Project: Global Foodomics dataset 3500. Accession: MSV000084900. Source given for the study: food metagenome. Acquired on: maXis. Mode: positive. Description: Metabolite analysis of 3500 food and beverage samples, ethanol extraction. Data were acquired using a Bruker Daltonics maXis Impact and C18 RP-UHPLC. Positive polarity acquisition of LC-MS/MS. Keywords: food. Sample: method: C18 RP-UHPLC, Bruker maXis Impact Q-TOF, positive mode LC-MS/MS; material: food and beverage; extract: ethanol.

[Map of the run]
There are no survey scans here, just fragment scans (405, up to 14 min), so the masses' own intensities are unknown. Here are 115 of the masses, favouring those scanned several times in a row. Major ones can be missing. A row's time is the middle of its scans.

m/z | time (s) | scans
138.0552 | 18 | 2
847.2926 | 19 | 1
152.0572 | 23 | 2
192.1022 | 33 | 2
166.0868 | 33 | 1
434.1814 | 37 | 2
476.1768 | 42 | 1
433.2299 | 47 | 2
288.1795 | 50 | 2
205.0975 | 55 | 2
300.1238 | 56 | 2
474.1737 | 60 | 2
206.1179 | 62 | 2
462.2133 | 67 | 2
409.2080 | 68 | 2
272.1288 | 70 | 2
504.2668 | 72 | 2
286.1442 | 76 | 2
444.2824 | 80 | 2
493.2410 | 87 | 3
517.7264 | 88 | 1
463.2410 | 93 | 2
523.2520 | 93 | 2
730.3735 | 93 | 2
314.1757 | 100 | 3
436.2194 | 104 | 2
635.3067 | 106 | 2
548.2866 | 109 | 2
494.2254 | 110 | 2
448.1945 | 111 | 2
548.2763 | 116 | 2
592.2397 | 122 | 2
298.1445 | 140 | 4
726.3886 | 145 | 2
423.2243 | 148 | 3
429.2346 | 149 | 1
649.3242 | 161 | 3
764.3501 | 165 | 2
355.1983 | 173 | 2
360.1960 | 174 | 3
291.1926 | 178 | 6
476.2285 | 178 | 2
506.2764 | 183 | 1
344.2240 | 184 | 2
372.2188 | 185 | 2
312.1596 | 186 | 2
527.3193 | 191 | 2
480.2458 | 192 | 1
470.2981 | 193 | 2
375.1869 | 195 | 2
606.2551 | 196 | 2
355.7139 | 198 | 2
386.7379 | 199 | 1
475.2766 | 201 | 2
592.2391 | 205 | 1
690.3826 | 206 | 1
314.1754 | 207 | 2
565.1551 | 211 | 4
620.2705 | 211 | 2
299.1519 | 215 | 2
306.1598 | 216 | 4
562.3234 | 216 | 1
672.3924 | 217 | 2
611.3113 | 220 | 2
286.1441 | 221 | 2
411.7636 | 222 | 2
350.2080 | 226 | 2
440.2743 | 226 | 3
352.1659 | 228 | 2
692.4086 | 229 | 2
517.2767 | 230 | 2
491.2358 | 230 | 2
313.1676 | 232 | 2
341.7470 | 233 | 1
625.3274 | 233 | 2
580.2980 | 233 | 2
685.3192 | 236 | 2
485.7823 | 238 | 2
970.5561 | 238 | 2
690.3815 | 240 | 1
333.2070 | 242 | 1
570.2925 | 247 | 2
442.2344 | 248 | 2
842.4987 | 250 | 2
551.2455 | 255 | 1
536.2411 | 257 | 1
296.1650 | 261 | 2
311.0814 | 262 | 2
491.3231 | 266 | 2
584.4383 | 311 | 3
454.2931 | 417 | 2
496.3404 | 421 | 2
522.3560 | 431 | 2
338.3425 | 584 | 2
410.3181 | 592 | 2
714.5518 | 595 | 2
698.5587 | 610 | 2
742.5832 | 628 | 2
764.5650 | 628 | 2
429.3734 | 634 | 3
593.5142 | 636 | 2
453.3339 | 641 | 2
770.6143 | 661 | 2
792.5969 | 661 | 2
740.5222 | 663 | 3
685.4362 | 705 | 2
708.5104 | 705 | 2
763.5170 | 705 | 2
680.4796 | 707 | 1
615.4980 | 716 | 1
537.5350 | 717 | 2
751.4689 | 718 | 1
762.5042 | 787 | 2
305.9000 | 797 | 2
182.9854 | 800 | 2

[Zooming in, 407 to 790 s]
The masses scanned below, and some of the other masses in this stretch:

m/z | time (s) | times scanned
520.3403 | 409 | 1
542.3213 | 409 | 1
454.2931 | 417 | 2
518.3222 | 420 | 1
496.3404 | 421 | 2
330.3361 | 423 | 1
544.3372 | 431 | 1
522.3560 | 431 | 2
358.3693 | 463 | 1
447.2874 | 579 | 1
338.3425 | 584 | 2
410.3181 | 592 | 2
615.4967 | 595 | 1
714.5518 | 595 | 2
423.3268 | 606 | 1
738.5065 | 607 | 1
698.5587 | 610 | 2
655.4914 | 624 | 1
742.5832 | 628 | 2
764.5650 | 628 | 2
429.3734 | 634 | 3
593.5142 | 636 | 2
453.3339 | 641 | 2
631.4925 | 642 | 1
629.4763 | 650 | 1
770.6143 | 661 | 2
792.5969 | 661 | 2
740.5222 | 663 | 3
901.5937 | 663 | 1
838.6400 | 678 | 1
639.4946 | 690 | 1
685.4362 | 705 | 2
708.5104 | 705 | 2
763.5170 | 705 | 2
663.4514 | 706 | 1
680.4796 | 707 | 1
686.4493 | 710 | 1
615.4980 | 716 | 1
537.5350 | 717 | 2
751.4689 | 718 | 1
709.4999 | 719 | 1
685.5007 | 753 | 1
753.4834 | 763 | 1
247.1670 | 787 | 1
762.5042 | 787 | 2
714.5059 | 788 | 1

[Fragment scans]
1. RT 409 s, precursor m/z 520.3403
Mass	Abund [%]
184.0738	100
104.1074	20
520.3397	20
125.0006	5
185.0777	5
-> LPC 18:2, C26H50NO7P, [M+H]+; lysophosphatidylcholine by its class-specific fragments.
Annotated peaks: m/z 104.1074 C5H14NO+; m/z 125.0006 C2H6O4P+; m/z 184.0738 C5H15NO4P+; m/z 520.3397 precursor

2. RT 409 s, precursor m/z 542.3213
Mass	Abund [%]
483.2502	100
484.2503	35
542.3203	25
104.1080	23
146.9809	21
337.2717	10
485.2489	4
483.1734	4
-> Appears at about the same time as scan 1, and the two masses fit one molecule, C26H50NO7P, as [M+H]+ there and [M+Na]+ here. The ion is then C26H50NNaO7P+.
Annotated peaks: m/z 104.1080 C5H14NO+; m/z 337.2717 C19H38NaO3+; m/z 483.2502 C23H41NaO7P+ (C3H9N lost); m/z 542.3203 precursor

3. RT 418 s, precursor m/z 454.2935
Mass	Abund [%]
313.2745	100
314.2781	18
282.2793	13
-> lysophosphatidylethanolamine; LPE 16:0; C21H44NO7P; [M+H]+.
Annotated peaks: m/z 282.2793 C18H36NO+; m/z 313.2745 C19H37O3+

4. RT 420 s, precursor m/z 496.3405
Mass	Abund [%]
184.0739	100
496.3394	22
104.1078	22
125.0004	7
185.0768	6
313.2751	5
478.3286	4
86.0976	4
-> lysophosphatidylcholine; LPC 16:0; C24H50NO7P; [M+H]+.
Annotated peaks: m/z 86.0976 C5H12N+; m/z 104.1078 C5H14NO+; m/z 125.0004 C2H6O4P+; m/z 184.0739 C5H15NO4P+; m/z 313.2751 C19H37O3+; m/z 496.3394 precursor

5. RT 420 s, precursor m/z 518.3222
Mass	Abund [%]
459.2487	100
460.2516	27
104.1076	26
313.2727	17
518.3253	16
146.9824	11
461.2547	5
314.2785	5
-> Comes out with scan 4, and the two masses fit one molecule, C24H50NO7P, as [M+H]+ there and [M+Na]+ here. [M+Na]+ of LPC 16:0, C24H50NO7P. (p = 0.96).
Annotated peaks: m/z 104.1076 C5H14NO+; m/z 146.9824 C2H5NaO4P+; m/z 459.2487 C21H41NaO7P+ (C3H9N lost); m/z 518.3253 precursor

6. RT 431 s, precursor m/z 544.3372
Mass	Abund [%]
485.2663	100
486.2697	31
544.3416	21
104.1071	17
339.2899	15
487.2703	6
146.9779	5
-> Likely formula C26H52NO7P ([M+Na]+, ion C26H52NNaO7P+). (p = 0.98).
Annotated peaks: m/z 104.1071 C5H14NO+; m/z 339.2899 C21H39O3+; m/z 485.2663 C23H43NaO7P+ (C3H9N lost); m/z 544.3416 precursor

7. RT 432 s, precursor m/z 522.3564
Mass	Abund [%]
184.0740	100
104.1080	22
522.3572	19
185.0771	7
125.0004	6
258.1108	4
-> Elutes with scan 6, and the two masses fit one molecule, C26H52NO7P, as [M+Na]+ there and [M+H]+ here. Fragments are those of a lysophosphatidylcholine. Mass fits LPC 18:1, C26H52NO7P, as [M+H]+. The chain is known only by its carbons and double bonds.
Annotated peaks: m/z 104.1080 C5H14NO+; m/z 125.0004 C2H6O4P+; m/z 184.0740 C5H15NO4P+; m/z 258.1108 C8H21NO6P+; m/z 522.3572 precursor

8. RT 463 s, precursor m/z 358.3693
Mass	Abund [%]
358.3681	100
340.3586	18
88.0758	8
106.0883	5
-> Ion formula C22H48NO2+; adduct and structure open. (p = 1.00).
Annotated peaks: m/z 340.3586 C22H46NO+ (H2O lost); m/z 358.3681 precursor

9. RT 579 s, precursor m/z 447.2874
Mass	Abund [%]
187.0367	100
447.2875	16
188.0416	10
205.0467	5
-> Likely formula C28H40O3 ([M+Na]+, ion C28H40NaO3+). (p = 0.91).
Annotated peaks: m/z 187.0367 C9H8NaO3+; m/z 447.2875 precursor

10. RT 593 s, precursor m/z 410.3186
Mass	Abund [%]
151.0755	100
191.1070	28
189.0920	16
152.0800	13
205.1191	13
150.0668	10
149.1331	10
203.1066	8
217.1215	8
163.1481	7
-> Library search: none. Ranked ion formulas (unconfirmed): C24H45NO2P+, score 0.11. Low-mass fragments fit 163.1481 C12H19+, 149.1331 C11H17+.

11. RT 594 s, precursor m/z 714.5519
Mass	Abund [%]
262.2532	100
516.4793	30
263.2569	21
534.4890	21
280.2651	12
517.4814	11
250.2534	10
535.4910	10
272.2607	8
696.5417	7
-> A weak lead: HexCer 34:2;O3, C40H75NO9, [M+H]+. (p = 0.53).
Annotated peaks: m/z 250.2534 C17H32N+; m/z 262.2532 C18H32N+; m/z 280.2651 C18H34NO+; m/z 516.4793 C34H62NO2+; m/z 534.4890 C34H64NO3+; m/z 696.5417 C40H74NO8+ (H2O lost)

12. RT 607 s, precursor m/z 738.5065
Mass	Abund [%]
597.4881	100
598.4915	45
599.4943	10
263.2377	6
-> [M+H]+ of PE 36:5, C41H72NO8P (rule-based lipid annotation).
Annotated peaks: m/z 263.2377 C18H31O+

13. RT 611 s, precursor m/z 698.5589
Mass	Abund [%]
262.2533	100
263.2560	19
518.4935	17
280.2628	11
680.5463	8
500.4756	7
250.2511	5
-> A weak lead: HexCer 34:2;O2, C40H75NO8, [M+H]+. A better scan would help confirm this. (p = 0.53).
Annotated peaks: m/z 262.2533 C18H32N+; m/z 518.4935 C34H64NO2+; m/z 680.5463 C40H74NO7+ (H2O lost)

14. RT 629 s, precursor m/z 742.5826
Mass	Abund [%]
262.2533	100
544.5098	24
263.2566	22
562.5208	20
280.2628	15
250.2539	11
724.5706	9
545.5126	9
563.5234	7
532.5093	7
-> Likely formula C42H79NO9 ([M+H]+, ion C42H80NO9+). (p = 1.00). Likely class: Sphingolipids.
Annotated peaks: m/z 250.2539 C17H32N+; m/z 262.2533 C18H32N+; m/z 532.5093 C35H66NO2+; m/z 544.5098 C36H66NO2+; m/z 562.5208 C36H68NO3+

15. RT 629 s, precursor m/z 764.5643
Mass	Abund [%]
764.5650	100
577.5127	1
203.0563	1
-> Elutes with scan 14, and together they fit one molecule, C42H79NO9, as [M+H]+ there and [M+Na]+ here. From this scan alone: Best ion formula, uncertain: C44H79NO7P+. A better scan would help confirm this. (p = 0.75)

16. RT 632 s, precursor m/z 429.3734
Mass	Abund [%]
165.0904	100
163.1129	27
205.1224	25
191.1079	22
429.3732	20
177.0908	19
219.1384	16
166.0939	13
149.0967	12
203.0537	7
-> Ion formula C29H49O2+; adduct and structure open. A better scan would help confirm this. (p = 0.94).
Annotated peaks: m/z 149.0967 C10H13O+; m/z 163.1129 C11H15O+; m/z 177.0908 C11H13O2+; m/z 191.1079 C12H15O2+; m/z 205.1224 C13H17O2+; m/z 219.1384 C14H19O2+; m/z 429.3732 precursor

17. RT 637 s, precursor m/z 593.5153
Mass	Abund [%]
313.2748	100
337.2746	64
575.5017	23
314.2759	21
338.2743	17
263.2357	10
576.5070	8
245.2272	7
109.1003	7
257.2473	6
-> Likely formula C37H68O5 ([M+H]+, ion C37H69O5+). A better scan would help confirm this. (p = 0.76).
Annotated peaks: m/z 245.2272 C18H29+; m/z 257.2473 C16H33O2+; m/z 313.2748 C19H37O3+; m/z 337.2746 C21H37O3+

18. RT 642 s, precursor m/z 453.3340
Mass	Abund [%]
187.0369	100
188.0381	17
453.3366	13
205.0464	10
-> Best ion formula, uncertain: C28H46NaO3+. (p = 0.58).
Annotated peaks: m/z 187.0369 C9H8NaO3+; m/z 453.3366 precursor
Chance of each structure for C28H46O3 [M+Na]+: Cc1c(O)cc2c(c1C=O)OC(C)(CCCC(C)CCCC(C)CCCC(C)C)CC2 (0.11); Cc1cc(O)c(C=O)c2c1OC(C)(CCCC(C)CCCC(C)CCCC(C)C)CC2 (0.10); CC(=O)c1c(O)ccc2c1OC(C)(CCCC(C)CCCC(C)CCCC(C)C)CC2 (0.06); CC(=O)c1cc2c(cc1O)OC(C)(CCCC(C)CCCC(C)CCCC(C)C)CC2 (0.04); not listed (0.69)

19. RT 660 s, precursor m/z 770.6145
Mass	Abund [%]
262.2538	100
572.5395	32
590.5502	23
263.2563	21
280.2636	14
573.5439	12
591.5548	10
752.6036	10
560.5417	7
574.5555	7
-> [M+H]+ of HexCer 38:2;O3, C44H83NO9. (p = 0.99).
Annotated peaks: m/z 262.2538 C18H32N+; m/z 280.2636 C18H34NO+; m/z 560.5417 C37H70NO2+; m/z 574.5555 C38H72NO2+; m/z 590.5502 C38H72NO3+; m/z 752.6036 C44H82NO8+ (H2O lost)

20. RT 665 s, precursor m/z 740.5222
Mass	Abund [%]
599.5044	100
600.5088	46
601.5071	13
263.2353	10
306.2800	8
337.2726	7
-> Level 3: PE 36:4 | C41H74NO8P | [M+H]+.
Annotated peaks: m/z 306.2800 C20H36NO+; m/z 599.5044 C39H67O4+

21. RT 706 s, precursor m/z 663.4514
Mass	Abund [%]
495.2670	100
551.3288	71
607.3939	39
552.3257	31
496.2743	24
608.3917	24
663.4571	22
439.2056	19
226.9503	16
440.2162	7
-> Neutral formula C42H63O4P ([M+H]+); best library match Tris(2,4-di-tert-butylphenyl)phosphate, SMILES CC(C)(C)c1ccc(OP(=O)(Oc2ccc(C(C)(C)C)cc2C(C)(C)C)Oc2ccc(C(C)(C)C)cc2C(C)(C)C)c(C(C)(C)C)c1.
Annotated peaks: m/z 439.2056 C26H32O4P+; m/z 495.2670 C30H40O4P+; m/z 496.2743 C30H41O4P+•; m/z 551.3288 C34H48O4P+; m/z 607.3939 C38H56O4P+ (C4H8 lost); m/z 663.4571 precursor

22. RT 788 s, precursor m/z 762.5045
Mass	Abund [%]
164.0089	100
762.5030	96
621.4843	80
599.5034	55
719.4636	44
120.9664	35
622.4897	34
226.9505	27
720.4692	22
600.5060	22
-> Ion formula C41H74NNaO8P+; adduct and structure open. (p = 0.95). Likely class: Glycerophospholipids.
Annotated peaks: m/z 164.0089 C2H8NNaO4P+; m/z 719.4636 C39H69NaO8P+ (C2H5N lost); m/z 762.5030 precursor

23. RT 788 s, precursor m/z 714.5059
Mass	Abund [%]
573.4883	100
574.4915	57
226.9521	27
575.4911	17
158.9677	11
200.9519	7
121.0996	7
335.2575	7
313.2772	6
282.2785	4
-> Level 3: PE 34:3 | C39H72NO8P | [M+H]+.
Annotated peaks: m/z 573.4883 C37H65O4+

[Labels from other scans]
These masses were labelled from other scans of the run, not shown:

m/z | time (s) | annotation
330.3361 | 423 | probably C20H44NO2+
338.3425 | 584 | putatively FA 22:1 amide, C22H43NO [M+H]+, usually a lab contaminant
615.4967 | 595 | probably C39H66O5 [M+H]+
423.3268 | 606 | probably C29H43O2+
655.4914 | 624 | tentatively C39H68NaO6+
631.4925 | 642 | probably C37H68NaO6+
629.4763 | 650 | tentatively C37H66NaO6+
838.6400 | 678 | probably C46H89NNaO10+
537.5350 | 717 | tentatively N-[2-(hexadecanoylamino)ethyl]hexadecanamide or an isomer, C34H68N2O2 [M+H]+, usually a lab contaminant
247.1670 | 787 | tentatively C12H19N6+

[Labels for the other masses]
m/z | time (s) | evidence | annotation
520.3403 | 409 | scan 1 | LPC 18:2, C26H50NO7P [M+H]+
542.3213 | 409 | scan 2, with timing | probably [M+Na]+ of the molecule that gives 520.3403 (LPC 18:2)
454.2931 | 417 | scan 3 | LPE 16:0, C21H44NO7P [M+H]+
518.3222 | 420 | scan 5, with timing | probably [M+Na]+ of the molecule that gives 496.3404 (LPC 16:0)
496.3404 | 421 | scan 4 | LPC 16:0, C24H50NO7P [M+H]+
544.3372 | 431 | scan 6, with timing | probably [M+Na]+ of the molecule that gives 522.3560 (LPC 18:1)
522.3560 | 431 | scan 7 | LPC 18:1, C26H52NO7P [M+H]+
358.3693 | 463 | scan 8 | C22H48NO2+
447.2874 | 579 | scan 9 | probably C28H40O3 [M+Na]+
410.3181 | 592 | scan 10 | no label
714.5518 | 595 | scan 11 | tentatively HexCer 34:2;O3, C40H75NO9 [M+H]+
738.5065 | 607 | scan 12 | PE 36:5, C41H72NO8P [M+H]+
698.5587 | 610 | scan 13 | tentatively HexCer 34:2;O2, C40H75NO8 [M+H]+
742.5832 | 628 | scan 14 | probably C42H79NO9 [M+H]+
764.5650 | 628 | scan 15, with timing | tentatively C44H79NO7P+, though it may just be [M+Na]+ of the molecule that gives 742.5832 (C42H79NO9)
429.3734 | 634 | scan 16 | probably C29H49O2+
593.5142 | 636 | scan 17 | probably C37H68O5 [M+H]+
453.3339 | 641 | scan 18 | tentatively C28H46NaO3+
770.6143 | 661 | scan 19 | HexCer 38:2;O3, C44H83NO9 [M+H]+
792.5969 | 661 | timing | probably [M+Na]+ of the molecule that gives 770.6143 (HexCer 38:2;O3)
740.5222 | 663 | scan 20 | PE 36:4, C41H74NO8P [M+H]+
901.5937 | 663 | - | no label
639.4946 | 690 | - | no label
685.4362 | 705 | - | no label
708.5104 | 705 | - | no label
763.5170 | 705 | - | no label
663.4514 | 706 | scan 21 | putatively Tris(2,4-di-tert-butylphenyl)phosphate, C42H63O4P [M+H]+, usually a lab contaminant
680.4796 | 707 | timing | probably [M+NH4]+ of the molecule that gives 663.4514 (putatively Tris(2,4-di-tert-butylphenyl)phosphate), usually a lab contaminant
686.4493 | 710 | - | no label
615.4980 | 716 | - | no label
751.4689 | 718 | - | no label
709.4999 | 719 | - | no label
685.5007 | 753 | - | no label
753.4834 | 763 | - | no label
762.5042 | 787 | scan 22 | C41H74NNaO8P+
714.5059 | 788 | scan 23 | PE 34:3, C39H72NO8P [M+H]+

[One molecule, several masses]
- At 409 s, 2 masses probably come from one molecule, LPC 18:2 (C26H50NO7P): 520.3403 [M+H]+ and 542.3213 [M+Na]+.
- At 421 s, 2 masses probably come from one molecule, LPC 16:0 (C24H50NO7P): 496.3404 [M+H]+ and 518.3222 [M+Na]+.
- At 431 s, 2 masses probably come from one molecule, LPC 18:1 (C26H52NO7P): 522.3560 [M+H]+ and 544.3372 [M+Na]+.
- At 661 s, 2 masses probably come from one molecule, HexCer 38:2;O3 (C44H83NO9): 770.6143 [M+H]+ and 792.5969 [M+Na]+.
- At 706 s, 2 masses probably come from one molecule, putatively Tris(2,4-di-tert-butylphenyl)phosphate (C42H63O4P), usually a lab contaminant: 663.4514 [M+H]+ and 680.4796 [M+NH4]+.